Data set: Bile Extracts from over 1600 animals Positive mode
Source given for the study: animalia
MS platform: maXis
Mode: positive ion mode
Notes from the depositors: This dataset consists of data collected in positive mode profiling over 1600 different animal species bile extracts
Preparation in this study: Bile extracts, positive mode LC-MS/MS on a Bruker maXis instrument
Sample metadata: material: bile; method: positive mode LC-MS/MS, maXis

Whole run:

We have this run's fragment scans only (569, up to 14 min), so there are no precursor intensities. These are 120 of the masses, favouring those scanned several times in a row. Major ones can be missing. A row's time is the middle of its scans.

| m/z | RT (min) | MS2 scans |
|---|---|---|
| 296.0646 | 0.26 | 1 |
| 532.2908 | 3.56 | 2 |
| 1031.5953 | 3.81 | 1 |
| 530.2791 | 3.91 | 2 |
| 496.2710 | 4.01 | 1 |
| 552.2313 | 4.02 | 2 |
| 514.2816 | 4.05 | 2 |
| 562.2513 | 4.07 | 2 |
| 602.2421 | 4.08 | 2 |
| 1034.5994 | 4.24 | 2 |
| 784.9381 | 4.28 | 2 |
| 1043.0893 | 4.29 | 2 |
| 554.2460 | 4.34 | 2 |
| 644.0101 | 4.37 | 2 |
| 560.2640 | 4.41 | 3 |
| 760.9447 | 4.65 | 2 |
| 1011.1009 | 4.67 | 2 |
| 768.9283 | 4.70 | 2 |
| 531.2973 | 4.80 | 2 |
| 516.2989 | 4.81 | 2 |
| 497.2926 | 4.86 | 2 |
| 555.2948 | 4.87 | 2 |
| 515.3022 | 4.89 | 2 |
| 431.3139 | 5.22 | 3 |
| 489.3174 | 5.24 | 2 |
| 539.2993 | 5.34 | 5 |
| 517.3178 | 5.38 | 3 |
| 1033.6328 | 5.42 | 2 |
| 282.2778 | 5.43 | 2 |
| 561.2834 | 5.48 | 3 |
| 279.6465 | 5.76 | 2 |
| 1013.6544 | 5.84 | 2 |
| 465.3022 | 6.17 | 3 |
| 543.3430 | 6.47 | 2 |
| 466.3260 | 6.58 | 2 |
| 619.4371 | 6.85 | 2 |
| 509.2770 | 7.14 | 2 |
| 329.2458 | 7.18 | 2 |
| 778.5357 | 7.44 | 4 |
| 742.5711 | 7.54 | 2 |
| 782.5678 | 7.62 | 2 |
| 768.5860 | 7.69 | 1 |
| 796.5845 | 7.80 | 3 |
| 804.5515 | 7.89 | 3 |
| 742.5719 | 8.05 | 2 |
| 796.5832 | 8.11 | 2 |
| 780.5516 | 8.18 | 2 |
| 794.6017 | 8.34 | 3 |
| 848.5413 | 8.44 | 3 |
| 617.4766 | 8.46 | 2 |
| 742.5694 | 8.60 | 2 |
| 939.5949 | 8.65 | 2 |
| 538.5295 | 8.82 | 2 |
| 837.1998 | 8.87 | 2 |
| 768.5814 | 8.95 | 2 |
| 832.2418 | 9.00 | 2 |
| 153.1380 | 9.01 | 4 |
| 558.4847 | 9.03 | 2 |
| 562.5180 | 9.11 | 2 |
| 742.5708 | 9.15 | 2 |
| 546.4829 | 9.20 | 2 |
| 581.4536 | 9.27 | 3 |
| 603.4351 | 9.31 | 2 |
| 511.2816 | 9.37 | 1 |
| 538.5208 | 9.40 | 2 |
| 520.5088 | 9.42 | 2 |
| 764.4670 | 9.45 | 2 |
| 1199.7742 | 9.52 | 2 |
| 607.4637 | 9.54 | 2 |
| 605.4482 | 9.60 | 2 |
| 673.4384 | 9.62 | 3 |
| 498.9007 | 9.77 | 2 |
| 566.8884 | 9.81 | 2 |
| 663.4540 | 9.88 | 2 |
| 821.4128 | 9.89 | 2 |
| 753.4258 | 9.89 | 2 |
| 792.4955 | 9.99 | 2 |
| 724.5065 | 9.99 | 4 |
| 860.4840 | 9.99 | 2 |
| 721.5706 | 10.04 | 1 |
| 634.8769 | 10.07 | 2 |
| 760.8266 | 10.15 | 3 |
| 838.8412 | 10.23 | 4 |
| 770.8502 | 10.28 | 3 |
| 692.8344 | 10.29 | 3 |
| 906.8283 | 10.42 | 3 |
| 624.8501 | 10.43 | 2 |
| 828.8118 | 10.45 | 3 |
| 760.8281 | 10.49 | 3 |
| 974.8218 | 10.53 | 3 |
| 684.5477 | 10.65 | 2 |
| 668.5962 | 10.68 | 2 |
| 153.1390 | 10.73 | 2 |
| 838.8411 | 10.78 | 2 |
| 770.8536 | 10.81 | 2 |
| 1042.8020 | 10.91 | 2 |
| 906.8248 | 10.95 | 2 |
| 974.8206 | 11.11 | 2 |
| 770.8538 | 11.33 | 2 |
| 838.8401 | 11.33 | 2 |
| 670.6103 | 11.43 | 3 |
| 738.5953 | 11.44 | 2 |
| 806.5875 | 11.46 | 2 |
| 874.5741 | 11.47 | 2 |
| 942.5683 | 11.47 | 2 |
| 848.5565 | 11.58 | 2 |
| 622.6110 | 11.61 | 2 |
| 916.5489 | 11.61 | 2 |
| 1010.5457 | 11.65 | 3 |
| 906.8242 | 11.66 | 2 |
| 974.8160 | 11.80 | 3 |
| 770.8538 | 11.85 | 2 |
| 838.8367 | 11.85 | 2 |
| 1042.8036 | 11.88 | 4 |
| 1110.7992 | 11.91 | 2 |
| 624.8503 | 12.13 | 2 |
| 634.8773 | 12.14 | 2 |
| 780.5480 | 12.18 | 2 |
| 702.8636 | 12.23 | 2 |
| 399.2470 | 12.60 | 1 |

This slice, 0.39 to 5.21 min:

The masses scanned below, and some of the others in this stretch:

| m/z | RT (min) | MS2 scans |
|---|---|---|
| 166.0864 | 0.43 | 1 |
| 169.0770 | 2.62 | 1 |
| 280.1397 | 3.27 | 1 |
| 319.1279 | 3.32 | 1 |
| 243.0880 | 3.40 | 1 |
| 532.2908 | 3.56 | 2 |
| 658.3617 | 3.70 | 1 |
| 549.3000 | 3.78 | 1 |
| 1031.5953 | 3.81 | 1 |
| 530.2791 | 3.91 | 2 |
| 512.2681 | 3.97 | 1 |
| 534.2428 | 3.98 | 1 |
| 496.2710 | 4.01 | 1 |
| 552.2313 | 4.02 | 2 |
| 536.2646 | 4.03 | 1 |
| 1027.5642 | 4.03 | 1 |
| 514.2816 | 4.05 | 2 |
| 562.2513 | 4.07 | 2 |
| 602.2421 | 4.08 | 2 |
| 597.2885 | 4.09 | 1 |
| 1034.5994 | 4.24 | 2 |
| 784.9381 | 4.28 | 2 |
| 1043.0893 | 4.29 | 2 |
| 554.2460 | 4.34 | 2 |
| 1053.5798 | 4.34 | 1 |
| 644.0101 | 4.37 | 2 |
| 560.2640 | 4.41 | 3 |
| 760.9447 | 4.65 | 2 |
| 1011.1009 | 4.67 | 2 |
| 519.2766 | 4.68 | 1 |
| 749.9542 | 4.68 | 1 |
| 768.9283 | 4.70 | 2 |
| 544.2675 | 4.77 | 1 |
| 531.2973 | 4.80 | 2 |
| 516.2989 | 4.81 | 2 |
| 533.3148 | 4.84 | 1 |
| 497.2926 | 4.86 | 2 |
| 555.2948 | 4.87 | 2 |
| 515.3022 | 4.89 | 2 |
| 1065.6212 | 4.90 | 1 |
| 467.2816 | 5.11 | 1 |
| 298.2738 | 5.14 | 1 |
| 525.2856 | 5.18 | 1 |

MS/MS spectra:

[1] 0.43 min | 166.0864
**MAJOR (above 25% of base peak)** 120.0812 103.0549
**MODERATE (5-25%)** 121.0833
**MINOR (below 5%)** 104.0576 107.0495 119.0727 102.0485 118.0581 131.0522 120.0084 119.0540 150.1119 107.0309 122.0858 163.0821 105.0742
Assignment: Fragments: 120.0812 C8H10N+, 103.0549 C8H7+. Best structure, with high confidence: Phenylalanine, NC(Cc1ccccc1)C(=O)O (C9H11NO2, [M+H]+). Likely class: Carboxylic acids and derivatives.
Candidates for C9H11NO2 [M+H]+, with the chance of each: Phenylalanine, NC(Cc1ccccc1)C(=O)O, p=92%; other, p=8%

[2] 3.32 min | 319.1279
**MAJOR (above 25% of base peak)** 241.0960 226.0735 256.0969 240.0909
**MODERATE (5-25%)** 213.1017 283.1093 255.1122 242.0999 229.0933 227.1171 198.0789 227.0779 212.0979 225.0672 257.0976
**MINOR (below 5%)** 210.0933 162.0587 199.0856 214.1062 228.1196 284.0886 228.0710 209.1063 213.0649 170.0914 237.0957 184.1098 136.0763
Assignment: Assigned product ions: 256.0969 C15H14NO3+, 241.0960 C14H13N2O2+, 213.1017 C13H13N2O+. Likely formula C16H18N2O5 ([M+H]+, ion C16H19N2O5+).
Candidates for C16H18N2O5 [M+H]+, with the chance of each: C=CC1=C(C)C(O)(C=C2NC(=O)C(CCC(=O)O)=C2C)NC1=O, p=9%; C=CC1=C(C)C(=O)NC1(O)C=C1NC(=O)C(CCC(=O)O)=C1C, p=8%; C=CC1=C(C)C(=O)NC1=CC1(O)NC(=O)C(CCC(=O)O)=C1C, p=5%; other, p=78%

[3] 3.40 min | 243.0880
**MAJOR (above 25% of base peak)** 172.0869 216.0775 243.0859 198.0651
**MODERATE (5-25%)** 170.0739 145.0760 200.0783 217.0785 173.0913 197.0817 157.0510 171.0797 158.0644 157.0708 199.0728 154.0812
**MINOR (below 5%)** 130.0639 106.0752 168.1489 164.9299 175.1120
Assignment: Neutral losses: CHN (hydrogen cyanide) to 216.0775. [M+H]+, C12H10N4O2, c1c(C)c(C)cc2nc3c(=O)[nH]c(=O)[nH]c3nc12, lumichrome [level 2]

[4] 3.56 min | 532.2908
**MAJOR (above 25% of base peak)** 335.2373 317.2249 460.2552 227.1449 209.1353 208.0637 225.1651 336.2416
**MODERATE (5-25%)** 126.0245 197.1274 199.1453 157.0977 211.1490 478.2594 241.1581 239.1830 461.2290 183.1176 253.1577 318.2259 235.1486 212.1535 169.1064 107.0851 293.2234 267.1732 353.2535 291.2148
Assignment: Assigned ions: 460.2552 C26H38NO4S+, 317.2249 C24H29+, 209.1353 C13H21S+, 208.0637 C7H14NO4S+. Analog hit: a known compound | CC(CCC(=O)NCCS(=O)(=O)O)C1CCC2C3C(O)CC4CC(=O)CCC4(C)C3CC(O)C12C | [M+H]+ | delta +18.0106 | +H2O. That gives C26H46NO8S+. The link is tentative.

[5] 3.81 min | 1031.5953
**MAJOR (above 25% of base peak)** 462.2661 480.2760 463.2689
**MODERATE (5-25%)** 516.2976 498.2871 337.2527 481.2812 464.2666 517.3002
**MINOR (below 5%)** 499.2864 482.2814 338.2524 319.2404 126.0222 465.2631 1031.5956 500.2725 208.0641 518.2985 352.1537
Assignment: Composition C52H91N2O14S2+; not identified further. Likely class: Steroids and steroid derivatives.

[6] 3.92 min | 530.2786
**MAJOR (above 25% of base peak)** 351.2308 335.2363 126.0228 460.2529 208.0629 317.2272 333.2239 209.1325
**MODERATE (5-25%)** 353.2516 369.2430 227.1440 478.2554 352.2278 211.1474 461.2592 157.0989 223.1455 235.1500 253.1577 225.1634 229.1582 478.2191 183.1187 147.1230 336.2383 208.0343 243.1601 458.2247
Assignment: Peaks explained: 351.2308 C24H31O2+, 126.0228 C2H8NO3S+. Composition C26H44NO8S+; not identified further. Likely class: Steroids and steroid derivatives.
Candidates for C26H43NO8S [M+H]+, with the chance of each: CC(C=CC(=O)NCCS(=O)(=O)O)C1CCC2C3C(O)C(O)C4CC(O)CCC4(C)C3CC(O)C12C, p=12%; CC(CCC(=O)NCCS(=O)(=O)O)C1CCC2C3C(OO)C=C4CC(O)CCC4(C)C3CC(O)C12C (in silico), p=3%; other, p=85%

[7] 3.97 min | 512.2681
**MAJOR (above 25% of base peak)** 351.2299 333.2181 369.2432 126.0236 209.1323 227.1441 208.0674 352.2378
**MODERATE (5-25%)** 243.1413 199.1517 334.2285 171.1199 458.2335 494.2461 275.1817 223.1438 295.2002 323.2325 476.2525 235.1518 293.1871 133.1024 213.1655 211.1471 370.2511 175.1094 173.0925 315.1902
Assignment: Assigned ions: 351.2299 C24H31O2+, 333.2181 C24H29O+, 243.1413 C13H23O2S+, 209.1323 C16H17+, 199.1517 C12H23S+, 126.0236 C2H8NO3S+. Composition C26H42NO7S+; not identified further.
Candidates, with the chance of each: CC(CCC(=O)NCCS(=O)(=O)O)C1CCC2C3C(O)C(O)C4CC(=O)CCC4(C)C3CC(O)C12C as [M+H-H2O]+, p=6%; CC(CCC(=O)NCCS(=O)(=O)O)C1CCC2C3C(=O)CC4CC(=O)CCC4(C)C3CC(O)C12C as [M+H]+ (in silico), p=5%; other, p=89%

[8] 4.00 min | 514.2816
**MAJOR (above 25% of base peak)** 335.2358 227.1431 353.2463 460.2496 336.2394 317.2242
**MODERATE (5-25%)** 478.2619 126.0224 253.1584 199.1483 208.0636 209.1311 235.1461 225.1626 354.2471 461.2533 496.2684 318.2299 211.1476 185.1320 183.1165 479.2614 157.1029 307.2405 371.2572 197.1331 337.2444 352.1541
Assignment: Composition C26H44NO7S+; not identified further. Likely class: Steroids and steroid derivatives.

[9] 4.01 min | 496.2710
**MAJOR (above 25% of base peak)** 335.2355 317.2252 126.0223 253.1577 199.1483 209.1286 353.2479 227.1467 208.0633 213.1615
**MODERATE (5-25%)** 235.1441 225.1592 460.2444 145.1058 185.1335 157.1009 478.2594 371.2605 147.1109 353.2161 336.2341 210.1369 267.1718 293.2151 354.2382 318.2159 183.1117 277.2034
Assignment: Fragments: 335.2355 C24H31O+, 317.2252 C24H29+, 253.1577 C18H21O+, 227.1467 C13H23OS+, 199.1483 C15H19+, 126.0223 C2H8NO3S+. Composition C26H42NO6S+; not identified further. Likely class: Steroids and steroid derivatives.

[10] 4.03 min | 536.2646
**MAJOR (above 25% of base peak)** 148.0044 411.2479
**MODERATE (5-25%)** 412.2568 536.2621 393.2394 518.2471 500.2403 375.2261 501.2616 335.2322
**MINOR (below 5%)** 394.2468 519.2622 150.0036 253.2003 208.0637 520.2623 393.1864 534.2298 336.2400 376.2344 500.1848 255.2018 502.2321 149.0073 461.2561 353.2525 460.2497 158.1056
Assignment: Peaks explained: 411.2479 C24H36NaO4+, 335.2322 C22H32NaO+, 150.0036 C3H4NO6+. Composition C26H43NNaO7S+; not identified further. Likely class: Steroids and steroid derivatives.

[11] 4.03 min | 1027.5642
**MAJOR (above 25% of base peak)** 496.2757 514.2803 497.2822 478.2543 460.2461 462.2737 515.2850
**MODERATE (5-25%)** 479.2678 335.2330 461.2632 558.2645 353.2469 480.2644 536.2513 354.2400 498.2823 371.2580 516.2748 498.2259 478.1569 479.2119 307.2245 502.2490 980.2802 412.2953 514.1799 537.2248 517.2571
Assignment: Composition C52H87N2O14S2+; not identified further. Likely class: Steroids and steroid derivatives.

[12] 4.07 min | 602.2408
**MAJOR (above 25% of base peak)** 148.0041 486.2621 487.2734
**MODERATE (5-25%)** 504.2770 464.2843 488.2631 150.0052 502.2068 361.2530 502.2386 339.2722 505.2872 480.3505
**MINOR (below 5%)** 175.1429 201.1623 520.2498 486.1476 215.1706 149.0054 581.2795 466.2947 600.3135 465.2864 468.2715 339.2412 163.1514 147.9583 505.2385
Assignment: C26H45NO9S2, [M+Na]+: CC(CCC(=O)NCCS(=O)(=O)O)C1CCC2C3CCC4CC(OS(=O)(=O)O)CCC4(C)C3CC(O)C12C or an isomer (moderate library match). Could also be CC(CCC(=O)NCCS(=O)(=O)O)C1CCC2C3C(O)CC4CC(OS(=O)(=O)O)CCC4(C)C3CCC12C.

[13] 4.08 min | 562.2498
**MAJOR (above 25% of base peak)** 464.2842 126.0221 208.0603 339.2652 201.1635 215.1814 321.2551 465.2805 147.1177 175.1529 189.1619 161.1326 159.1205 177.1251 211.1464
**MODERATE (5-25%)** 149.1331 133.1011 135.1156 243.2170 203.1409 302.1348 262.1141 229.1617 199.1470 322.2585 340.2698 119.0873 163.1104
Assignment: Fragment formulas: 464.2842 C26H42NO4S+, 339.2652 C24H35O+, 208.0603 C10H10NO4+, 126.0221 C2H8NO3S+. Composition C26H44NO8S2+; not identified further. Likely class: Steroids and steroid derivatives.

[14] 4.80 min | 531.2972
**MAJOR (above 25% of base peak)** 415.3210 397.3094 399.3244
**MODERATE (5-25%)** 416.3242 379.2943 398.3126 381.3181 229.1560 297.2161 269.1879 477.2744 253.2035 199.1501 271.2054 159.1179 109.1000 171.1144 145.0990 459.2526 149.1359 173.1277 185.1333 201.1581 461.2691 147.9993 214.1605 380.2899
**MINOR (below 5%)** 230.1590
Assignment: Assigned product ions: 415.3210 C24H47O3S+, 397.3094 C24H45O2S+. Composition C27H47O8S+; not identified further. Likely class: Steroids and steroid derivatives.

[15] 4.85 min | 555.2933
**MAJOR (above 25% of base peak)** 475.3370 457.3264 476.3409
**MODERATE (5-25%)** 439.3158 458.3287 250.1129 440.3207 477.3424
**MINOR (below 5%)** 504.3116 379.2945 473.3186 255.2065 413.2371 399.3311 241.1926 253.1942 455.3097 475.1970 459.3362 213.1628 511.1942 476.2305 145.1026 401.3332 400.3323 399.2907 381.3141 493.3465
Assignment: Assigned product ions: 475.3370 C27H48NaO5+, 457.3264 C27H46NaO4+. Likely formula C27H48O8S ([M+Na]+, ion C27H48NaO8S+).

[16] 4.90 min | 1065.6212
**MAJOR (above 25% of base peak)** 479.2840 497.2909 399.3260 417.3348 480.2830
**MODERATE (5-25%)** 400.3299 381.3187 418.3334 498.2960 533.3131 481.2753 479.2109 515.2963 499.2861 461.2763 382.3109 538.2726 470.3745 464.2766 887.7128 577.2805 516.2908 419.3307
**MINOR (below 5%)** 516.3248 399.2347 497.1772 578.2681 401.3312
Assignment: Composition C54H97O16S2+; not identified further. Likely class: Steroids and steroid derivatives.
Candidates for C27H48O8S [2M+H]+, with the chance of each: 5b-Cyprinol sulfate, CC(CCCC(CO)COS(=O)(=O)O)C1CCC2C3C(O)CC4CC(O)CCC4(C)C3CC(O)C12C, p=24%; CC(CCCC(CO)COS(=O)(=O)O)C1CCC2C3C(O)CC4CC(O)CCC4(C)C3C(O)CC12C, p=7%; CC(CCCC(C)(O)COS(=O)(=O)O)C1CCC2C3C(O)CC4CC(O)CCC4(C)C3CC(O)C12C, p=3%; other, p=66%

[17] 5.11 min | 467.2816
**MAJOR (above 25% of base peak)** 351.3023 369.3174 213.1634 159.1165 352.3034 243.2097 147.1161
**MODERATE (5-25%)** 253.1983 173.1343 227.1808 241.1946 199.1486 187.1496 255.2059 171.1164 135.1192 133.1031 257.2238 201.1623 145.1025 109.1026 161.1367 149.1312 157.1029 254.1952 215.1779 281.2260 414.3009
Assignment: Fragments: 369.3174 C26H41O+, 253.1983 C16H29S+, 243.2097 C18H27+, 213.1634 C16H21+, 159.1165 C12H15+, 147.1161 C11H15+. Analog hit: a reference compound | CC(CCCC(C)(O)COS(=O)(=O)O)C1CCC2C3C(O)CC4CC(O)CCC4(C)C3CC(O)C12C | [M+H-2H2O]+ | delta -30.0106 | -CH2O. That gives C26H43O5S+. The link is tentative.

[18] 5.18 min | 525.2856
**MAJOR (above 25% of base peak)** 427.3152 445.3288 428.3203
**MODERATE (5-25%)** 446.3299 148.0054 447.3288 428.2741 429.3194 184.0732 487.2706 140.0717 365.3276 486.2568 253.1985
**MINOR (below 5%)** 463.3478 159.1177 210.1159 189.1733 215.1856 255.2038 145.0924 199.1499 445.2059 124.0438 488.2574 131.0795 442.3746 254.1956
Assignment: Fragment formulas: 445.3288 C26H46NaO4+, 427.3152 C26H44NaO3+, 159.1177 C12H15+. Likely formula C26H46O7S ([M+Na]+, ion C26H46NaO7S+). Likely class: Steroids and steroid derivatives.

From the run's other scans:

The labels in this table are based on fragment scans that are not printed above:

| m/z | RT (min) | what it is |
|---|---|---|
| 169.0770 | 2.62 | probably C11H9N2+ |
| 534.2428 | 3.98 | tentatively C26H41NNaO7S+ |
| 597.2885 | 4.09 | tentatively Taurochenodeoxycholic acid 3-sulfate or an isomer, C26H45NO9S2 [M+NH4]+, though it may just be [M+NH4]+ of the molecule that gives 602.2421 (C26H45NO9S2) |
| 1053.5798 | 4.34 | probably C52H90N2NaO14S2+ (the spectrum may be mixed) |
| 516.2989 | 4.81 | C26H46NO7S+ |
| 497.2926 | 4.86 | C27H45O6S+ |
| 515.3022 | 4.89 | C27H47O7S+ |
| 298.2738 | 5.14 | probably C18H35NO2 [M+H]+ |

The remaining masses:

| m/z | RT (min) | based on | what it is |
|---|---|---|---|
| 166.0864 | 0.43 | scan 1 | Phenylalanine, C9H11NO2 [M+H]+ |
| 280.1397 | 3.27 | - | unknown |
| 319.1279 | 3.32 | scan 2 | probably C16H18N2O5 [M+H]+ |
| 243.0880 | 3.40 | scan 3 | putatively lumichrome, C12H10N4O2 [M+H]+ |
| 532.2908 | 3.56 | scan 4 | C26H46NO8S+ |
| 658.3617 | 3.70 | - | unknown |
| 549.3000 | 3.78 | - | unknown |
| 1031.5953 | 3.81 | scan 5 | C52H91N2O14S2+ |
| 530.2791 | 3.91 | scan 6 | C26H44NO8S+ |
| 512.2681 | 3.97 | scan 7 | C26H42NO7S+ |
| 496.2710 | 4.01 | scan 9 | C26H42NO6S+ |
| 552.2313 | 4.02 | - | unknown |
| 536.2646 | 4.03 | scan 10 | C26H43NNaO7S+ |
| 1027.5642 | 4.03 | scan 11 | C52H87N2O14S2+ |
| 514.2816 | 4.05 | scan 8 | C26H44NO7S+ |
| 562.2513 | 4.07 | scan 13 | C26H44NO8S2+ |
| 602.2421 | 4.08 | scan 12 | tentatively CC(CCC(=O)NCCS(=O)(=O)O)C1CCC2C3CCC4CC(OS(=O)(=O)O)CCC4(C)C3CC(O)C12C or an isomer, C26H45NO9S2 [M+Na]+ |
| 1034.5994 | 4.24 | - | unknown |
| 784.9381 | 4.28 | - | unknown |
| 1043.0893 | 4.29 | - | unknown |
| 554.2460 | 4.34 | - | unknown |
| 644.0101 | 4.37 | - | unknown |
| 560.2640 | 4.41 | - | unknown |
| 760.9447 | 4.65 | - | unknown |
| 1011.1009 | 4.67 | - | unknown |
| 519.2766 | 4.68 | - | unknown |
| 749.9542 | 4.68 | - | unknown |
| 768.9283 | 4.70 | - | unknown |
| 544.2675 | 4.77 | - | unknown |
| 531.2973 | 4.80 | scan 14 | C27H47O8S+ |
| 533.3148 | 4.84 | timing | probably [M+H]+ of the molecule that gives 555.2948 (C27H48O8S) |
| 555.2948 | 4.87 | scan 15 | probably C27H48O8S [M+Na]+ |
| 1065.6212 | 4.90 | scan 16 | C54H97O16S2+ |
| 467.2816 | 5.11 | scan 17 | C26H43O5S+ |
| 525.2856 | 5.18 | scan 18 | probably C26H46O7S [M+Na]+ |

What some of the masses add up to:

- At 4.87 min, 2 masses probably come from one molecule, C27H48O8S: 555.2948 [M+Na]+ and 533.3148 [M+H]+.